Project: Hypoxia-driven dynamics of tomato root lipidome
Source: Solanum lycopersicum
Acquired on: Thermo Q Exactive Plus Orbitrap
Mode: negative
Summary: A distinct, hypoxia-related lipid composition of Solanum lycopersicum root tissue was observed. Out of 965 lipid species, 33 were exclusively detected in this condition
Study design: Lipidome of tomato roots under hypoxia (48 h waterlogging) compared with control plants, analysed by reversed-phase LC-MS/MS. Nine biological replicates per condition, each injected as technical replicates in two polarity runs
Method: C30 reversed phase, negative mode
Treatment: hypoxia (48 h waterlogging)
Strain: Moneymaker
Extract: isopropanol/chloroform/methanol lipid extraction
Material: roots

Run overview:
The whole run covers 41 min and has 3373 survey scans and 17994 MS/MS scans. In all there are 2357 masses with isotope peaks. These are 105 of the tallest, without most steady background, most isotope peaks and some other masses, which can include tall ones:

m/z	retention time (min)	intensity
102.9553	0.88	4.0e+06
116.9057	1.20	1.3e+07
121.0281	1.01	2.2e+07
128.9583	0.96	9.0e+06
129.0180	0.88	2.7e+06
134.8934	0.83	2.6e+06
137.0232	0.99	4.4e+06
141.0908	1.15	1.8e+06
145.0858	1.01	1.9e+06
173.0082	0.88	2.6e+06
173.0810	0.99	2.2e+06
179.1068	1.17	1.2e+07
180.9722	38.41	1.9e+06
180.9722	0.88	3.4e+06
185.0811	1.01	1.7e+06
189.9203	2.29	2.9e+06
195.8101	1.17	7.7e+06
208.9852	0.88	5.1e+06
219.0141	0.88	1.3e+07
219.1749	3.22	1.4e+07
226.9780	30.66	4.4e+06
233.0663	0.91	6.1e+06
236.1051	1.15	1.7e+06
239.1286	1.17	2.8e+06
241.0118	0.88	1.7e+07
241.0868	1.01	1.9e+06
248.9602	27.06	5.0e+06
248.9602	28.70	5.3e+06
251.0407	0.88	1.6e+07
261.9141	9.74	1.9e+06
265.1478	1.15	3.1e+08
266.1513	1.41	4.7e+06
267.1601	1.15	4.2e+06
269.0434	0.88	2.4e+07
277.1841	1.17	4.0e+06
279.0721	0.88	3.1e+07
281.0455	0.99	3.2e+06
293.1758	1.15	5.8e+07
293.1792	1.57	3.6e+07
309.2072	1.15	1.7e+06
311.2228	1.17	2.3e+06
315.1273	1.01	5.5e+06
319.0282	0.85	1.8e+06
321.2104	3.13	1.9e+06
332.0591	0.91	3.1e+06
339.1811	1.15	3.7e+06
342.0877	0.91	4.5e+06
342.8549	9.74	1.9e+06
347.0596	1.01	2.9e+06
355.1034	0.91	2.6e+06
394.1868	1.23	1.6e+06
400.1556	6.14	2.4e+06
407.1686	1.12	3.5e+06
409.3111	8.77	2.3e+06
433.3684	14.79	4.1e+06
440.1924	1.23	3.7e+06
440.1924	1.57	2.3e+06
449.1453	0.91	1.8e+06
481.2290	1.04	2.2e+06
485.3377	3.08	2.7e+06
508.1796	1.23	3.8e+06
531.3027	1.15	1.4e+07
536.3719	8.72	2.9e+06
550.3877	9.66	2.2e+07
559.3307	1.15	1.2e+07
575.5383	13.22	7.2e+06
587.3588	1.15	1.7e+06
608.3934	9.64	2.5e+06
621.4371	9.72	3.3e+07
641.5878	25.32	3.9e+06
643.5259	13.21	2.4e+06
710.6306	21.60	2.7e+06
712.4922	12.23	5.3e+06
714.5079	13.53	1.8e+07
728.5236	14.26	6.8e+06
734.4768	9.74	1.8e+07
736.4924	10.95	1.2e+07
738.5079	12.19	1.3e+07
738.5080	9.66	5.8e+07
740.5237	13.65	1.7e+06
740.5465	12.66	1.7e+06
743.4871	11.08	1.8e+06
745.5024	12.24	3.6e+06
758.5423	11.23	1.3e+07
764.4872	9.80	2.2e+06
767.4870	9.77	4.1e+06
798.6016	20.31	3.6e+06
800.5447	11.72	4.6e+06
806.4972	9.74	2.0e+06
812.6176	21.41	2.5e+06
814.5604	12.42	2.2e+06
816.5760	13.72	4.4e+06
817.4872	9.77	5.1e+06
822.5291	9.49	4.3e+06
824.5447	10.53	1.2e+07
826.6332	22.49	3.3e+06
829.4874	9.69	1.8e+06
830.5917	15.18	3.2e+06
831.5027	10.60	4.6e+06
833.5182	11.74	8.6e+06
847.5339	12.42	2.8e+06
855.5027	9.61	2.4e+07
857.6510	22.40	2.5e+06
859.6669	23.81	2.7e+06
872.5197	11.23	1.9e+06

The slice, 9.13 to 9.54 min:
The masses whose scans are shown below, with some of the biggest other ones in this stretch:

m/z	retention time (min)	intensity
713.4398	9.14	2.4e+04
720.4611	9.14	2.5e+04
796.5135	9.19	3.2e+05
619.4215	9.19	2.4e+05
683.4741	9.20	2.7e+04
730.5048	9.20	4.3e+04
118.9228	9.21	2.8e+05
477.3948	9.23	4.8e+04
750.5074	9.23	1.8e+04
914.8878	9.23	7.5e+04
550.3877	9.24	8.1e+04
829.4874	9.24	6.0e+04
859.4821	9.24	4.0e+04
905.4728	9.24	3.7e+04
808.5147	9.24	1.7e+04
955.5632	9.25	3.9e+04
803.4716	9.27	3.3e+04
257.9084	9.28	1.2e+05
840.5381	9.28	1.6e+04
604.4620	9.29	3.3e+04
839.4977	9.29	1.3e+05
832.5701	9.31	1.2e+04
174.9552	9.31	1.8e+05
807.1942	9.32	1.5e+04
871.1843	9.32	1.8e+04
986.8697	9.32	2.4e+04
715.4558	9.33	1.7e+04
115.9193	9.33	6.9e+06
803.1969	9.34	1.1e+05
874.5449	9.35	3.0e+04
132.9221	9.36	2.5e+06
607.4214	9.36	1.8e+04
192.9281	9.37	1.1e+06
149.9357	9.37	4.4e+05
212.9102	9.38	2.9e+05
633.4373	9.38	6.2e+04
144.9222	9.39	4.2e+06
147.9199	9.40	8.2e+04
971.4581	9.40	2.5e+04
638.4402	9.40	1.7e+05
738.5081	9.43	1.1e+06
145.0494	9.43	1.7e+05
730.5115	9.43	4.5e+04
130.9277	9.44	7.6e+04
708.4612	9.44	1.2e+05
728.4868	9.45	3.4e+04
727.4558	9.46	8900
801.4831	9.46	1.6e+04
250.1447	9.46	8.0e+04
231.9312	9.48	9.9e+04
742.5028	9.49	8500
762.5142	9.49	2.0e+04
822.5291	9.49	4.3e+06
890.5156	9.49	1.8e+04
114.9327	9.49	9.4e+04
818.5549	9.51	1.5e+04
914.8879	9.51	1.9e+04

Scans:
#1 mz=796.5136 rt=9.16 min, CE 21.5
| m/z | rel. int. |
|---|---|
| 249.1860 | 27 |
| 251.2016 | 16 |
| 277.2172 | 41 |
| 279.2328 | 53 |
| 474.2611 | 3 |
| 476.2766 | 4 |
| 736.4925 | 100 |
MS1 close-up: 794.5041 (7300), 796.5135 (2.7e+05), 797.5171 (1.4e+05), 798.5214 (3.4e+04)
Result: Fragment formulas: 736.4925 C41H71NO8P-, 279.2328 C18H31O2-, 277.2172 C18H29O2-, 249.1860 C16H25O2-. [M+HCOO]- of PC 34:5, C42H74NO8P (rule-based lipid annotation). Sum composition; the individual chains are not resolved.

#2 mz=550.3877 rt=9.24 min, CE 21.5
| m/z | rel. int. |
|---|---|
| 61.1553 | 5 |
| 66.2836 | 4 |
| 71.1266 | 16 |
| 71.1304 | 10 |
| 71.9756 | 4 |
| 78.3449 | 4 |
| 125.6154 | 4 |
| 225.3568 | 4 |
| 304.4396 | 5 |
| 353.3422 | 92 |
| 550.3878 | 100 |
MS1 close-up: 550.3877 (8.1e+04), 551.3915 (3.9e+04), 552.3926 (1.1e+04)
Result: Probably LPE 23:0, C28H58NO7P, as [M-H]-. A better scan would help confirm this. Estimated probability 0.80.

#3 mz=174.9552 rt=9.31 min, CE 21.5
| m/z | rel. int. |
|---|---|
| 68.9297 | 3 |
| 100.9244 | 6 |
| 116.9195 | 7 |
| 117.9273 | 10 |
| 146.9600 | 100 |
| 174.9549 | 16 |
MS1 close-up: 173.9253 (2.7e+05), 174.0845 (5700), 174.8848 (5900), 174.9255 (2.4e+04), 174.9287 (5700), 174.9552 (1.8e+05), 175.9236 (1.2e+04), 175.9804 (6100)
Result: Reads as inorganic or metal-containing ion. Estimated probability 0.80.

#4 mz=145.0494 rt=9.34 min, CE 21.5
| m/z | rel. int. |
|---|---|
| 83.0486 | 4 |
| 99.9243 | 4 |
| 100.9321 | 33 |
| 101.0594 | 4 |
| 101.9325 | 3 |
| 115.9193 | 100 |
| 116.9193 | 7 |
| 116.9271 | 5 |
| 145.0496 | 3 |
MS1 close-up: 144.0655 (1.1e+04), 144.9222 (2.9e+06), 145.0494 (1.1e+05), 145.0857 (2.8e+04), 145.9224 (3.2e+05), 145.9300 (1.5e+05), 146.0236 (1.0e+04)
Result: Reads as inorganic or metal-containing ion. Estimated probability 0.80. The spectrum may be mixed.

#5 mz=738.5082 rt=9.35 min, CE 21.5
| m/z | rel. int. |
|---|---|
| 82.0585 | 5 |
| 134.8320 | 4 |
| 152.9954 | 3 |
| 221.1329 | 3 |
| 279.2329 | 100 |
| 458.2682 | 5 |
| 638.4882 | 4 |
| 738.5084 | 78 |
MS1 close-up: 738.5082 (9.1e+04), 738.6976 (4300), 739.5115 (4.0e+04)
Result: Peaks explained: 458.2682 C23H41NO6P-, 279.2329 C18H31O2-. C41H73NO8P-; most likely C41H74NO8P as [M-H]-. No structure assigned. Estimated probability 0.98.

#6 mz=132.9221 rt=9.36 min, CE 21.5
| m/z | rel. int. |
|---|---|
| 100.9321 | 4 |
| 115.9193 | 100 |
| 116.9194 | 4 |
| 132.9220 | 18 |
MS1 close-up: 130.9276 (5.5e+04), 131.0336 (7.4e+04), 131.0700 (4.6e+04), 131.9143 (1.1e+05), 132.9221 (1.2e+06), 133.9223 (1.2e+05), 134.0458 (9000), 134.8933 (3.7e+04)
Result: Reads as inorganic or metal-containing ion. A better scan would help confirm this. Estimated probability 0.78.

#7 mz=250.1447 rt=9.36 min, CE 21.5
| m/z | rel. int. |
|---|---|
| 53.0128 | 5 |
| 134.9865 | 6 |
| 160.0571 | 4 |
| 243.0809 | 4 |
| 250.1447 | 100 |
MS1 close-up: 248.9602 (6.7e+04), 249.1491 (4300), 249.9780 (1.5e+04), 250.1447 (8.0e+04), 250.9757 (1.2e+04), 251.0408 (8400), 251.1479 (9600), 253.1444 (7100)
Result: Reads as inorganic or metal-containing ion. A better scan would help confirm this. Estimated probability 0.78.

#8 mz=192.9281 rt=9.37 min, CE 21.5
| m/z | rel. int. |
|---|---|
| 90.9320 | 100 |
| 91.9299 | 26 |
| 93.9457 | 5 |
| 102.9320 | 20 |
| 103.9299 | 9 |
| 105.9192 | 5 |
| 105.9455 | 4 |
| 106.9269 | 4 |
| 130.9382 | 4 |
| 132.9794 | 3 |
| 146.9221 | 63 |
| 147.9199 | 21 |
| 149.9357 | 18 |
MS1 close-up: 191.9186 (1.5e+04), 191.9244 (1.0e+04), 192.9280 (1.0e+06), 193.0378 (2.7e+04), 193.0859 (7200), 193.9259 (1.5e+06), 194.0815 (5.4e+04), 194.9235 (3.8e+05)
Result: Reads as inorganic or metal-containing ion. Estimated probability 0.80.

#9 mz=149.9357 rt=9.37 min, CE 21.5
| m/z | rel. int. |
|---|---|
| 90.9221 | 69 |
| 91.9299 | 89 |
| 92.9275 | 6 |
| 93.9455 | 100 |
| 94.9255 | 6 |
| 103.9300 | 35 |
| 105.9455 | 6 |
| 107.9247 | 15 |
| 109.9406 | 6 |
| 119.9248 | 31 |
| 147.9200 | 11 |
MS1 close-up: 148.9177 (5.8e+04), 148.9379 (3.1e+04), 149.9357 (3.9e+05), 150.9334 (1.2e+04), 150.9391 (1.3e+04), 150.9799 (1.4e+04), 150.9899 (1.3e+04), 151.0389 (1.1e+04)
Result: Reads as inorganic or metal-containing ion. Estimated probability 0.80.

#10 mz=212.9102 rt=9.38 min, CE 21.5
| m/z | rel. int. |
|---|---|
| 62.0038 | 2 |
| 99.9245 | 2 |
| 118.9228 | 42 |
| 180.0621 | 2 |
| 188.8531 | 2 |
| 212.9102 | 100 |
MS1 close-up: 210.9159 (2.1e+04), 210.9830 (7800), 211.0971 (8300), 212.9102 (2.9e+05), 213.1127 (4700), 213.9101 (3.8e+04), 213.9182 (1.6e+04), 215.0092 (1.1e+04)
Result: Reads as inorganic or metal-containing ion. Estimated probability 0.65.

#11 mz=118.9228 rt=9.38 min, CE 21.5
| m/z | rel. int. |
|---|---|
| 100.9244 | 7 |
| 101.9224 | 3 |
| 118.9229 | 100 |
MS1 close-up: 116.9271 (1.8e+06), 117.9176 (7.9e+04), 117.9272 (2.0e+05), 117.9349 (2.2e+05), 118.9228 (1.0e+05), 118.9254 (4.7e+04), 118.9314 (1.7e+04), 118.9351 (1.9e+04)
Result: Reads as inorganic or metal-containing ion. A better scan would help confirm this. Estimated probability 0.78. The spectrum may be mixed.

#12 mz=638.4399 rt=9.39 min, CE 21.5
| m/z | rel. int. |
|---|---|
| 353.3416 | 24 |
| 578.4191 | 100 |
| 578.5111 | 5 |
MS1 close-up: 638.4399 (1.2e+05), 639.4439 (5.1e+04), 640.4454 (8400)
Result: Assigned ions: 578.4191 C30H61NO7P-, 353.3416 C23H45O2-. [M+HCOO]- of LPC 23:0, C31H64NO7P (rule-based lipid annotation).

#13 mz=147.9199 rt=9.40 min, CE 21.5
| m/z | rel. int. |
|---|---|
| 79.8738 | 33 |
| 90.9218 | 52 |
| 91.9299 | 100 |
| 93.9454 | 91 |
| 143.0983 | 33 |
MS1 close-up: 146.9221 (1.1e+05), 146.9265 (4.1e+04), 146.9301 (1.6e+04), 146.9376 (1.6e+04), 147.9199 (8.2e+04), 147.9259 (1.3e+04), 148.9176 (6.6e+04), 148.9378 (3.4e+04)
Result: Reads as inorganic or metal-containing ion. Estimated probability 0.65.

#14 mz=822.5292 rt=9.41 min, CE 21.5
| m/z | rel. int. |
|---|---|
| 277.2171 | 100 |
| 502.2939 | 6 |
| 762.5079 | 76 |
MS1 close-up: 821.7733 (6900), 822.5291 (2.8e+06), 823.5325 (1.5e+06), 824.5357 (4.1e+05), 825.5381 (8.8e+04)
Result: Assigned ions: 762.5079 C43H73NO8P-, 277.2171 C18H29O2-. PC 18:3_18:3, C44H76NO8P, [M+HCOO]-; phosphatidylcholine by its class-specific fragments. Chain lengths come from the fragments; sn-positions and double-bond positions are open.

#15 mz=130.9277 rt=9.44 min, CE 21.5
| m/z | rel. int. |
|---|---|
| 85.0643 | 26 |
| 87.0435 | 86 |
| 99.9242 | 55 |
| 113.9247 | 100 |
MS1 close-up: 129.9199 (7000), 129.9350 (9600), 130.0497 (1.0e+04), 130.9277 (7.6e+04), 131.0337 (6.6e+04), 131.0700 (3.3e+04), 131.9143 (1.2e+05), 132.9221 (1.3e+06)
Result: Reads as inorganic or metal-containing ion. Estimated probability 0.80. The spectrum may be mixed.

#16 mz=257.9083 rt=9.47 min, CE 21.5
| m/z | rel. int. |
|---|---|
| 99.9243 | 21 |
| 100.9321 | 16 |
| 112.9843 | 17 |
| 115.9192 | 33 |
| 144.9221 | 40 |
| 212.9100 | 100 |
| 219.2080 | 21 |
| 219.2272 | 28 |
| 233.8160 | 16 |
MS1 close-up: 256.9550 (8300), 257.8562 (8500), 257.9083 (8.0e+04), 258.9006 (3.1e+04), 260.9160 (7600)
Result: Reads as inorganic or metal-containing ion. Estimated probability 0.80.

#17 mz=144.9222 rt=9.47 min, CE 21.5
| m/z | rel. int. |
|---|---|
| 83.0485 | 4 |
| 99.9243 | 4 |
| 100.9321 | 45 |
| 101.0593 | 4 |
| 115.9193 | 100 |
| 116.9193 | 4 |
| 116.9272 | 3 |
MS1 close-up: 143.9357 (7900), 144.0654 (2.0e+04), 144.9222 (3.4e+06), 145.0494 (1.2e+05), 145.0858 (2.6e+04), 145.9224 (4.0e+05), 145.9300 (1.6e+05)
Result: Reads as inorganic or metal-containing ion. Estimated probability 0.80.

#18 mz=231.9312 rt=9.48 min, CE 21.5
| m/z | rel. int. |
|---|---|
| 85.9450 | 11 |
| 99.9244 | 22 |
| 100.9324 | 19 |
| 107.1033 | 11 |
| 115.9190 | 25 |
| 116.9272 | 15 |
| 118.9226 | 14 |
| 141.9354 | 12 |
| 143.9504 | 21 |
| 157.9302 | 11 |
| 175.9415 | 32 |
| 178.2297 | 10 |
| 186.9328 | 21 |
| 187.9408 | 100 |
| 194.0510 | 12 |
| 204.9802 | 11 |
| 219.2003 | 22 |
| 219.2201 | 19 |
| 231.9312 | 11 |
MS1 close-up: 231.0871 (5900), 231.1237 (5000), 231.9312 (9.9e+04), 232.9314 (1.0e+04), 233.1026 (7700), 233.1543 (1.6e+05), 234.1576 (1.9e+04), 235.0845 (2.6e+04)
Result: Reads as inorganic or metal-containing ion. Estimated probability 0.80.

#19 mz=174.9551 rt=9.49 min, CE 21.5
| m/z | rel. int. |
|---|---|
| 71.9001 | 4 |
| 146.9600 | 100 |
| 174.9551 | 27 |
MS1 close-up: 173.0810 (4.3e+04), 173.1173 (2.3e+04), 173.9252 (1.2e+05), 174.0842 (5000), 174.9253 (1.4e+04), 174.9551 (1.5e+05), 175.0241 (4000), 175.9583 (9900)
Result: Reads as inorganic or metal-containing ion. A better scan would help confirm this. Estimated probability 0.78.

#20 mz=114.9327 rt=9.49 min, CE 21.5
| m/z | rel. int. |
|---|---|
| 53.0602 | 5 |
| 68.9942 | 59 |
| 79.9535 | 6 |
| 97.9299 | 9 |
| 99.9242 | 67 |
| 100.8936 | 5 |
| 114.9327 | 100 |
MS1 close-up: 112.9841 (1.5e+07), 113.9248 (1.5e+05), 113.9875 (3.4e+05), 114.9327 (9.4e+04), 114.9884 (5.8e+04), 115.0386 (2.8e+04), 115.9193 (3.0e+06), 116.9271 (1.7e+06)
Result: Reads as inorganic or metal-containing ion. A better scan would help confirm this. Estimated probability 0.78.

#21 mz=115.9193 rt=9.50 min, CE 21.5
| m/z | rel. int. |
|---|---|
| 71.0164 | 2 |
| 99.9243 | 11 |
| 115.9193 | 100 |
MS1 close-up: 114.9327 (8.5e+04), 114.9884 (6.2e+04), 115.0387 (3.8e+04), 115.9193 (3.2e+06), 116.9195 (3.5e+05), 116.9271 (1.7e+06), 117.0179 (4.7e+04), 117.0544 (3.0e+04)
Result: Reads as inorganic or metal-containing ion. A better scan would help confirm this. Estimated probability 0.78.

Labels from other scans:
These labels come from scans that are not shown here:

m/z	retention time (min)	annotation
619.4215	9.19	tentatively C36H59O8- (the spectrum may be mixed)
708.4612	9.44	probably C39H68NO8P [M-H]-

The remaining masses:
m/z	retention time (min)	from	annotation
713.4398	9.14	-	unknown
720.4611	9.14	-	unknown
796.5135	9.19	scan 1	PC 34:5, C42H74NO8P [M+HCOO]-
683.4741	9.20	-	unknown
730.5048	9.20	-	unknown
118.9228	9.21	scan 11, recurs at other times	probably an inorganic or metal-containing ion (perhaps background, or a peak's tail)
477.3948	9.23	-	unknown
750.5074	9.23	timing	probably [M-H]- of the molecule that gives 796.5135 (PC 34:5)
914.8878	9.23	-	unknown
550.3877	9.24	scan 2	likely LPE 23:0, C28H58NO7P [M-H]-
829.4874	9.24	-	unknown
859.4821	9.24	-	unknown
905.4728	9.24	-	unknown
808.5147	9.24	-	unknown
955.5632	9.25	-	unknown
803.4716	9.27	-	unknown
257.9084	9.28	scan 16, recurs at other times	probably an inorganic or metal-containing ion (perhaps background, or a peak's tail)
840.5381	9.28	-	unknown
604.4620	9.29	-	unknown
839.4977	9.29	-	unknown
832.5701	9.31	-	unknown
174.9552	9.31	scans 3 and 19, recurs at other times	probably an inorganic or metal-containing ion (perhaps background, or a peak's tail)
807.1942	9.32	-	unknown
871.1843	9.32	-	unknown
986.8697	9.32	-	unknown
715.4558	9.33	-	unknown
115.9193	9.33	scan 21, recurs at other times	probably an inorganic or metal-containing ion (perhaps background, or a peak's tail)
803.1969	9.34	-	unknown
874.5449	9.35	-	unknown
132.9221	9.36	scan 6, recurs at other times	probably an inorganic or metal-containing ion (perhaps background, or a peak's tail)
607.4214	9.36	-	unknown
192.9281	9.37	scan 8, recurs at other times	probably an inorganic or metal-containing ion (perhaps background, or a peak's tail)
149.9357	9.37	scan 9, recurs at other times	probably an inorganic or metal-containing ion (perhaps background, or a peak's tail)
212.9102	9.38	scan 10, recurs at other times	probably an inorganic or metal-containing ion (perhaps background, or a peak's tail)
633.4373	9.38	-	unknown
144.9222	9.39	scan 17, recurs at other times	probably an inorganic or metal-containing ion (perhaps background, or a peak's tail)
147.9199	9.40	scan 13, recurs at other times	probably an inorganic or metal-containing ion (perhaps background, or a peak's tail)
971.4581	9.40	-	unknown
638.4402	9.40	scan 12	LPC 23:0, C31H64NO7P [M+HCOO]-
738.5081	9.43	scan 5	probably C41H74NO8P [M-H]-
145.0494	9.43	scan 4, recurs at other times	probably an inorganic or metal-containing ion (perhaps background, or a peak's tail)
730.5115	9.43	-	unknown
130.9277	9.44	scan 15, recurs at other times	probably an inorganic or metal-containing ion (perhaps background, or a peak's tail)
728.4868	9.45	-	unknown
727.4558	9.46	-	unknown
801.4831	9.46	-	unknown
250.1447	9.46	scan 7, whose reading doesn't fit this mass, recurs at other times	unknown (perhaps background, or a peak's tail)
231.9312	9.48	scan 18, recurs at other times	probably an inorganic or metal-containing ion (perhaps background, or a peak's tail)
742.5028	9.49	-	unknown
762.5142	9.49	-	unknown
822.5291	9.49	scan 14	PC 18:3_18:3, C44H76NO8P [M+HCOO]-
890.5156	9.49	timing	probably [M+HCOO+HCOONa]- of the molecule that gives 822.5291 (PC 18:3_18:3)
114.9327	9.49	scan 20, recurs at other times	probably an inorganic or metal-containing ion (perhaps background, or a peak's tail)
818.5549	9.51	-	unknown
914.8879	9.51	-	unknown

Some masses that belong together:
- At 9.19 min, 2 masses probably come from one molecule, PC 34:5 (C42H74NO8P): 796.5135 [M+HCOO]- and 750.5074 [M-H]-.
- At 9.49 min, 2 masses probably come from one molecule, PC 18:3_18:3 (C44H76NO8P): 822.5291 [M+HCOO]- and 890.5156 [M+HCOO+HCOONa]-.